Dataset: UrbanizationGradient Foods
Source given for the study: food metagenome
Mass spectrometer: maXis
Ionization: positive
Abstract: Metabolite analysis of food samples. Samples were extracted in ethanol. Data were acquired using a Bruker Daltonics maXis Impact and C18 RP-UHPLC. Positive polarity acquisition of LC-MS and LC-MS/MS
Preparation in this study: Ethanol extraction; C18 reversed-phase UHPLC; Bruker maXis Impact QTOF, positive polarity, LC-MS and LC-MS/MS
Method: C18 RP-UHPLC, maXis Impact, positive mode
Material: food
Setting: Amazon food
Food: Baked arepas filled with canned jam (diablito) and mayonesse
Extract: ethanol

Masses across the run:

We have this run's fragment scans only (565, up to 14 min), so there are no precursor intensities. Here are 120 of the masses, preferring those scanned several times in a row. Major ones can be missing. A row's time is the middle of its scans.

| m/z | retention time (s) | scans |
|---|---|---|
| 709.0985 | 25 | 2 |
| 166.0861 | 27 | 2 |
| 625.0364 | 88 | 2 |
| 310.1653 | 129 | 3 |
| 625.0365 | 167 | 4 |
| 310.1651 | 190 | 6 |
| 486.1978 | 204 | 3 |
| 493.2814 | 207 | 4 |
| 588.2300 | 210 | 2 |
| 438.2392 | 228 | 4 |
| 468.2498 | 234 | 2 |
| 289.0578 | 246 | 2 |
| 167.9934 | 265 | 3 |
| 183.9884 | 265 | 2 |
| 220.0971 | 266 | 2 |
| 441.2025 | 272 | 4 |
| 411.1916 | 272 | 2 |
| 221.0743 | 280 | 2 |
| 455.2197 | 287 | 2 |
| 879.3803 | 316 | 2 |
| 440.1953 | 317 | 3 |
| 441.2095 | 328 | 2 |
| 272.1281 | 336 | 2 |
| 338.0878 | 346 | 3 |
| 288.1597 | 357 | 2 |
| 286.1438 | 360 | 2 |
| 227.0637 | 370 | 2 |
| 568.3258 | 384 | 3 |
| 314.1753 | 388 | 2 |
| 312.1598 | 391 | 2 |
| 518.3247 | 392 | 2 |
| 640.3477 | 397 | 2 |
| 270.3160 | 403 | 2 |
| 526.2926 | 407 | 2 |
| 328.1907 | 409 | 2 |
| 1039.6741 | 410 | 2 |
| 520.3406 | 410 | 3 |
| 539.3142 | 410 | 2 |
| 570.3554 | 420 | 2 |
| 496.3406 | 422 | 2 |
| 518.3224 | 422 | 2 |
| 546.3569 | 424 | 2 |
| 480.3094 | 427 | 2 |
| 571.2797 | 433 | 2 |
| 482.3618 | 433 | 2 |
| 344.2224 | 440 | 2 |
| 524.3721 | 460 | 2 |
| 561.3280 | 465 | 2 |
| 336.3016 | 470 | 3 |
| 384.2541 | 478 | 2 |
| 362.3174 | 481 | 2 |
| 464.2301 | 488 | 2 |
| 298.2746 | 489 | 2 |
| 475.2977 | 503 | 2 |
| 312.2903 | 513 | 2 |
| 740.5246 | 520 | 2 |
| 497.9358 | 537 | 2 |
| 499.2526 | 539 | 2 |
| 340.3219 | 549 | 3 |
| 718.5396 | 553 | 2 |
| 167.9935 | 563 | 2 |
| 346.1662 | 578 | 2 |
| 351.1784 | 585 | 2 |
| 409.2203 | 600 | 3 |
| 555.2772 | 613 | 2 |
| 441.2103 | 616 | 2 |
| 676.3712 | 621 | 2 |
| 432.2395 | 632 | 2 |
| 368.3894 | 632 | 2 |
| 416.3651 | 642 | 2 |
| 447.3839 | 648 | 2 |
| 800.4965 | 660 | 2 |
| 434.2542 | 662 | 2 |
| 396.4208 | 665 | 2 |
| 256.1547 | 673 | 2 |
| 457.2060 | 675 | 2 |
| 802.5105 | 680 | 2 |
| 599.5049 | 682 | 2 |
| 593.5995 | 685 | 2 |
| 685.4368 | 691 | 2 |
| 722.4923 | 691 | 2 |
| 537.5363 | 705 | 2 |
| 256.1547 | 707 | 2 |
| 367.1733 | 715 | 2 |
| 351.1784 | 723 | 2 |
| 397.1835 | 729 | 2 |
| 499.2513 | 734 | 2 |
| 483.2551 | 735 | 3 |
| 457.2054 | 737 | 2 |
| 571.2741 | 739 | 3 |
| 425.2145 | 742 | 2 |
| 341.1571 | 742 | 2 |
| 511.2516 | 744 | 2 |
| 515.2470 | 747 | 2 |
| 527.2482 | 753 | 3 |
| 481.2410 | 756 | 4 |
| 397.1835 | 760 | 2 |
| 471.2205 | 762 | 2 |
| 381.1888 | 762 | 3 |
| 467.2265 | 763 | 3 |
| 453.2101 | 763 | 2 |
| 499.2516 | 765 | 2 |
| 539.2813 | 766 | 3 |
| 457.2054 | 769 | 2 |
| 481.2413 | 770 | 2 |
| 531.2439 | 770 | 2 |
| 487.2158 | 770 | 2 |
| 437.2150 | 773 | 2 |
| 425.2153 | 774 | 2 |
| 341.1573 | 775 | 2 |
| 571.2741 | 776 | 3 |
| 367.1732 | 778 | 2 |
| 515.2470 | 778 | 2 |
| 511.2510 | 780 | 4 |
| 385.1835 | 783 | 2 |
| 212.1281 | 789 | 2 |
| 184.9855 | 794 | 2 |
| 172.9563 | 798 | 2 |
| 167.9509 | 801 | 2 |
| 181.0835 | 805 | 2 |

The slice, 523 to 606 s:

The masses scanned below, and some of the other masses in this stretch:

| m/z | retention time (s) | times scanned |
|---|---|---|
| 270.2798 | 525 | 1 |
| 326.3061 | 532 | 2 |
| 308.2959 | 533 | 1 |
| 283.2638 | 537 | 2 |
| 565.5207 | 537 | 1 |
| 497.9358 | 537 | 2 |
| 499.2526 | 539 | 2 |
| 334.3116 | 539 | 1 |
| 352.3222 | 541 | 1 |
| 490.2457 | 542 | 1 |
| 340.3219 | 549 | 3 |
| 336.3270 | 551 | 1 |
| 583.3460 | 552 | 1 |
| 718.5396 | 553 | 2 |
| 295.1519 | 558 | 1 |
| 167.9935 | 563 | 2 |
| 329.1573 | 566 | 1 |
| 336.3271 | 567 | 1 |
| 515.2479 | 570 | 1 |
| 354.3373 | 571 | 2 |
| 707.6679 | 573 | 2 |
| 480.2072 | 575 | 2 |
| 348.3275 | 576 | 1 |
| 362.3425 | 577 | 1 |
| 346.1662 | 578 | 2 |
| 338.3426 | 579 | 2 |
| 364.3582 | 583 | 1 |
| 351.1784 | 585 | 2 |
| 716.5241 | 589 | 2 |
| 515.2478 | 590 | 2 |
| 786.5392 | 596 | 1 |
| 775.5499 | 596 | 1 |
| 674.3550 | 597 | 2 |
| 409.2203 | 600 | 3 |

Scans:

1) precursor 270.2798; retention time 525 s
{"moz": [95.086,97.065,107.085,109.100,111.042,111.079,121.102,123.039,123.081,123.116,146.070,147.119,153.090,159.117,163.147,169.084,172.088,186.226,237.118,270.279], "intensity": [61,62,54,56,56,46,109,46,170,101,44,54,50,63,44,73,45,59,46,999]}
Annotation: Ion formula probably C17H36NO+. The call may need more than this one scan.

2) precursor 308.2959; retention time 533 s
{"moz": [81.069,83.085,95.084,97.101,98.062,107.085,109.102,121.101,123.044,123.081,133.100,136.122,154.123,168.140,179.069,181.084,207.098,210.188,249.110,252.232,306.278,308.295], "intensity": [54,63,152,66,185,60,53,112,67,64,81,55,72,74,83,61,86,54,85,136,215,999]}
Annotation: Ion formula probably C20H38NO+. Another ion of the same compound would help confirm this.

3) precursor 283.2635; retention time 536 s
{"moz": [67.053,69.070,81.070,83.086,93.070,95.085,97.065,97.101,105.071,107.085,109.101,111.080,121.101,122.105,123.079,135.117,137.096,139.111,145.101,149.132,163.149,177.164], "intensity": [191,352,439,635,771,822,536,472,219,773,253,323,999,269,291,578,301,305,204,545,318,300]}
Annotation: C18H35O2+; most likely C18H34O2 as [M+H]+. No structure assigned. Estimated probability 0.83.
Peak assignments: 67.053 C5H7+; 69.070 C5H9+; 81.070 C6H9+; 83.086 C6H11+; 93.070 C7H9+; 95.085 C7H11+; 97.065 C6H9O+; 97.101 C7H13+; 105.071 C8H9+; 107.085 C8H11+; 109.101 C8H13+; 111.080 C7H11O+; 121.101 C9H13+; 123.079 C8H11O+; 135.117 C10H15+; 137.096 C9H13O+; 139.111 C9H15O+; 149.132 C11H17+

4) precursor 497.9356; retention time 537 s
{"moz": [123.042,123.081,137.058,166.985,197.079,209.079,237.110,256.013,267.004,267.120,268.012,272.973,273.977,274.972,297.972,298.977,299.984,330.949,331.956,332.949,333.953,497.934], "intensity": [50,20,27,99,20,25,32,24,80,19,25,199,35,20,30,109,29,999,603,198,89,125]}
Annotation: Likely inorganic or metal-containing ion. A better scan would help confirm this. Estimated probability 0.78.

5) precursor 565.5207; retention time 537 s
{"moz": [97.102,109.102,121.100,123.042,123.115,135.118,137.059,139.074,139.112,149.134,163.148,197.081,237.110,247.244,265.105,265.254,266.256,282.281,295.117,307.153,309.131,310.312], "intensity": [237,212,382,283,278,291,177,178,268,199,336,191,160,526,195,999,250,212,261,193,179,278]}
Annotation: Elutes with scan 3, and together they fit one molecule, C18H34O2, as [M+H]+ there and [2M+H]+ here. So this ion is probably C36H69O4+.

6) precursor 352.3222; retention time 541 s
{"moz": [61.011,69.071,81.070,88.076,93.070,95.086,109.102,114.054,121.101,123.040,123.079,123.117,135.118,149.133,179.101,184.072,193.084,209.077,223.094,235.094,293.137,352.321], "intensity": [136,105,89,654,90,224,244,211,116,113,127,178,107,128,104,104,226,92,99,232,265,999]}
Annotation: Fragments with one fitting formula: 123.117 C9H15+, 121.101 C9H13+, 109.102 C8H13+, 95.086 C7H11+, 93.070 C7H9+, 88.076 C4H10NO+, 81.070 C6H9+.

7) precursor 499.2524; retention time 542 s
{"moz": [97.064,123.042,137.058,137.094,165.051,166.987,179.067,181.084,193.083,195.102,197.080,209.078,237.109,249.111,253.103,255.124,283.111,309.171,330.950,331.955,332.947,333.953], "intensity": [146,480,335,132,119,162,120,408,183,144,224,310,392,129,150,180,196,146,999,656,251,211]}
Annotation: Unknown.

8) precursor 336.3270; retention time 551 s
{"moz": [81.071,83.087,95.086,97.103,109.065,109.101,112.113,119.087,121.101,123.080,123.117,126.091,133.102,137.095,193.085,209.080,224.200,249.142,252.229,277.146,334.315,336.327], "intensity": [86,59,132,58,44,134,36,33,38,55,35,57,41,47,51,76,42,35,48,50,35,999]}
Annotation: Ion formula probably C22H42NO+.

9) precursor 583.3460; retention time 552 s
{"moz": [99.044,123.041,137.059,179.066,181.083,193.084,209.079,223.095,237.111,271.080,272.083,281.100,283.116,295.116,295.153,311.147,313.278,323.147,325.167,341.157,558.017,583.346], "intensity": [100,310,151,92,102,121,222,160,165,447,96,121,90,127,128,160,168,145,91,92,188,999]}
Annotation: Fragments with one fitting formula: 99.044 C5H7O2+.

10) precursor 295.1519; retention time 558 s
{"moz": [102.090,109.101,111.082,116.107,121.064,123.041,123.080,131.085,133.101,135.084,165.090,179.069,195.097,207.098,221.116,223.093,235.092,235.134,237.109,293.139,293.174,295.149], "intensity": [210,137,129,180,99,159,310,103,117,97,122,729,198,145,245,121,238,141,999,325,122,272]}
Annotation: Fragments with one fitting formula: 133.101 C10H13+, 131.085 C10H11+, 123.080 C8H11O+, 109.101 C8H13+.

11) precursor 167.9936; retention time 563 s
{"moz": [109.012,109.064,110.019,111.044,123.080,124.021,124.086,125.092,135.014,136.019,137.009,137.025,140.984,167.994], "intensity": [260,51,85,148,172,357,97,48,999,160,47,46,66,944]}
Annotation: C7H6NS2+; most likely C7H5NS2 as [M+H]+. No structure assigned. The call may need more than this one scan. Estimated probability 0.70.
Peak assignments: 124.021 C6H6NS+ (CS lost); 135.014 C7H5NS+•; 167.994 C7H6NS2+ precursor
Structure candidates for C7H5NS2 [M+H]+, most likely first: 0.35 2-Mercaptobenzothiazole, Sc1nc2ccccc2s1; 0.65 other

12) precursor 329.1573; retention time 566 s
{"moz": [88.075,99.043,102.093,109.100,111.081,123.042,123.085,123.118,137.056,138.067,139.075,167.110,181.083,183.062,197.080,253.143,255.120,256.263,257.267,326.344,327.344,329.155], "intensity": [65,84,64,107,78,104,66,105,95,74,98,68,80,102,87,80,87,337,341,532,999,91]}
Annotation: Ion formula probably C14H26NaO7+. Another ion of the same compound would help confirm this. Much of the strong signal is not assigned to this ion.

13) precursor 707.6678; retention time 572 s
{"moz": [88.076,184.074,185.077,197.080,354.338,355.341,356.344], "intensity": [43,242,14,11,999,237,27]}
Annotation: The ion at 354.338 would be the monomer if this is a proton-bound dimer. Candidate ion formulas, none certain: C44H87N2O4+ 0.23.

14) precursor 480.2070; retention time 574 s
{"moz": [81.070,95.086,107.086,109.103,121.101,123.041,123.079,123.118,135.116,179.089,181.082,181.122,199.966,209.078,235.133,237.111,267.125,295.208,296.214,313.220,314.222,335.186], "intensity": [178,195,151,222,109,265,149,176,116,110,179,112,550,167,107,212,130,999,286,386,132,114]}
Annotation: Fragments with one fitting formula: 121.101 C9H13+, 95.086 C7H11+, 81.070 C6H9+.

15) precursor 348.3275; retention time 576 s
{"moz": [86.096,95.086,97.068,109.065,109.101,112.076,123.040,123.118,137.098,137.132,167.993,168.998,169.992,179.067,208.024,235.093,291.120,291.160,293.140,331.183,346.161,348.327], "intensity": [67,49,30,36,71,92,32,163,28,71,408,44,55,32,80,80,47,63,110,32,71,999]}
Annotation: Fragments with one fitting formula: 137.132 C10H17+, 112.076 C6H10NO+, 109.101 C8H13+, 109.065 C7H9O+, 86.096 C5H12N+. Commonly read as 86.096 (leucine or isoleucine immonium), though other structures fit.

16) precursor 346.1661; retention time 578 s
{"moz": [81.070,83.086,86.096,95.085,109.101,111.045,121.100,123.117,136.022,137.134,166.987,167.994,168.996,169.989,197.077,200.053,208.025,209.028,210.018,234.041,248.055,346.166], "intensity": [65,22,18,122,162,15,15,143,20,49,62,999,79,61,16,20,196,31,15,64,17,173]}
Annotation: Ion formula probably C19H24NO5+. The call may need more than this one scan.

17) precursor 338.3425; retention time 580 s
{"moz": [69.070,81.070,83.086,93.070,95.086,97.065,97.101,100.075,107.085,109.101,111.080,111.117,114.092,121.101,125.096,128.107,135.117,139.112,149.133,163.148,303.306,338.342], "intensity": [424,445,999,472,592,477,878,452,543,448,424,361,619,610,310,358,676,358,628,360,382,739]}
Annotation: C22H44NO+; most likely C22H43NO as [M+H]+. No structure assigned. Estimated probability 0.96. Likely class: Fatty Acyls.
Peak assignments: 69.070 C5H9+; 81.070 C6H9+; 83.086 C6H11+; 93.070 C7H9+; 95.086 C7H11+; 97.065 C6H9O+; 97.101 C7H13+; 100.075 C5H10NO+; 107.085 C8H11+; 109.101 C8H13+; 111.080 C7H11O+; 111.117 C8H15+; 114.092 C6H12NO+; 121.101 C9H13+; 125.096 C8H13O+; 128.107 C7H14NO+; 135.117 C10H15+; 139.112 C9H15O+; 149.133 C11H17+; 163.148 C12H19+; 303.306 C22H39+ (H2O + NH3 lost); 338.342 C22H44NO+ precursor

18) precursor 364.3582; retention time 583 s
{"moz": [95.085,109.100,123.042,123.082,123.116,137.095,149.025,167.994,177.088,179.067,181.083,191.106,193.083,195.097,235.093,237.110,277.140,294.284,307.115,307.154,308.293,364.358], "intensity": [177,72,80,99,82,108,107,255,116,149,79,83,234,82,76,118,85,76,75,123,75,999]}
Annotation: Fragments with one fitting formula: 95.085 C7H11+.

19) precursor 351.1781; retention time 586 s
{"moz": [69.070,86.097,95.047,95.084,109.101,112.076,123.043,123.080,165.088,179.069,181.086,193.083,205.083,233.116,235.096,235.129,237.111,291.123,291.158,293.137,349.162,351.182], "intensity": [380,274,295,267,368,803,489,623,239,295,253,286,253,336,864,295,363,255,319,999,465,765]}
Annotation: Fragments with one fitting formula: 123.080 C8H11O+, 112.076 C6H10NO+, 109.101 C8H13+, 86.097 C5H12N+, 69.070 C5H9+. Commonly read as 86.097 (leucine or isoleucine immonium), though other structures fit.

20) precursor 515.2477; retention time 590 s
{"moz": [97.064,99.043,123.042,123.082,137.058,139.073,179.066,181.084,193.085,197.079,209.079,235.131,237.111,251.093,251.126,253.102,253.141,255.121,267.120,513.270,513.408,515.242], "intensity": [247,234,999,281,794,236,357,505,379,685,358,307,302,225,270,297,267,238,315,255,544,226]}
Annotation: Ion formula probably C23H40NaO11+. A better scan would help confirm this. Estimated probability 0.73.
Peak assignments: 97.064 C6H9O+; 139.073 C6H12NaO2+; 181.084 C8H14NaO3+; 197.079 C8H14NaO4+; 235.131 C12H20NaO3+; 251.126 C12H20NaO4+; 253.102 C20H13+; 253.141 C12H22NaO4+; 255.121 C11H20NaO5+; 267.120 C12H20NaO5+; 515.242 C23H40NaO11+ precursor

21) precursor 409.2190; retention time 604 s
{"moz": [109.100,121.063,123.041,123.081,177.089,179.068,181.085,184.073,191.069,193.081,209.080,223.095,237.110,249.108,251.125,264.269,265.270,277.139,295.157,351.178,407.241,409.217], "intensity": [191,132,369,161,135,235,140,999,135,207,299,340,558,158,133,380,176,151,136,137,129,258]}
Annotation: Fragments with one fitting formula: 123.081 C8H11O+.

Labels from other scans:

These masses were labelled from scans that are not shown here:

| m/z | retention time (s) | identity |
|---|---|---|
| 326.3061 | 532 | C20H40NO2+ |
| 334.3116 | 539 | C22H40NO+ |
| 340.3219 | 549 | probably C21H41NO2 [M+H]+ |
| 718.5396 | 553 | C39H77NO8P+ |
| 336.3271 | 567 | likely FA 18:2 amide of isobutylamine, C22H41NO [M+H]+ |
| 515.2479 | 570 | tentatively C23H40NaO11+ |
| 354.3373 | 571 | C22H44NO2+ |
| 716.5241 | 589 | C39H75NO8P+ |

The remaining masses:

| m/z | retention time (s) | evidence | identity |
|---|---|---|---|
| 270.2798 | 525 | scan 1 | tentatively C17H36NO+ |
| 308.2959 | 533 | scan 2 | tentatively C20H38NO+ |
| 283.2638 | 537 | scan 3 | probably C18H34O2 [M+H]+ |
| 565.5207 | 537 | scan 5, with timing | probably [2M+H]+ of the molecule that gives 283.2638 (C18H34O2) |
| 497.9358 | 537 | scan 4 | probably an inorganic or metal-containing ion |
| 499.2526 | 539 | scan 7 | unknown |
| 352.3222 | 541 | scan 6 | unknown |
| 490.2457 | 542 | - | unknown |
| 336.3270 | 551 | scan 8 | tentatively C22H42NO+ |
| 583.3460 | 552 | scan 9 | unknown |
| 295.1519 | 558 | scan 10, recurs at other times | unknown (perhaps background, or a peak's tail) |
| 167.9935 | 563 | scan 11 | probably C7H5NS2 [M+H]+ |
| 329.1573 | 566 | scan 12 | tentatively C14H26NaO7+ (the spectrum may be mixed) |
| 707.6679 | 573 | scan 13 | unknown |
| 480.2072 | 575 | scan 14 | unknown |
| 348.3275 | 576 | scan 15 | unknown |
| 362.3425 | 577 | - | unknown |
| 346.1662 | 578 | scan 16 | tentatively C19H24NO5+ |
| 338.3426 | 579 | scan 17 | probably C22H43NO [M+H]+ |
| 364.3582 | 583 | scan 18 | unknown |
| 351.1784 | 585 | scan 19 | unknown |
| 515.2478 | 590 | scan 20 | tentatively C23H40NaO11+ |
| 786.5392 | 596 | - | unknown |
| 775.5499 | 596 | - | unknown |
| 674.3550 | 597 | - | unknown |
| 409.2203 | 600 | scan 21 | unknown |

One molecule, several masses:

- At 537 s, 2 masses probably come from one molecule, C18H34O2: 283.2638 [M+H]+ and 565.5207 [2M+H]+.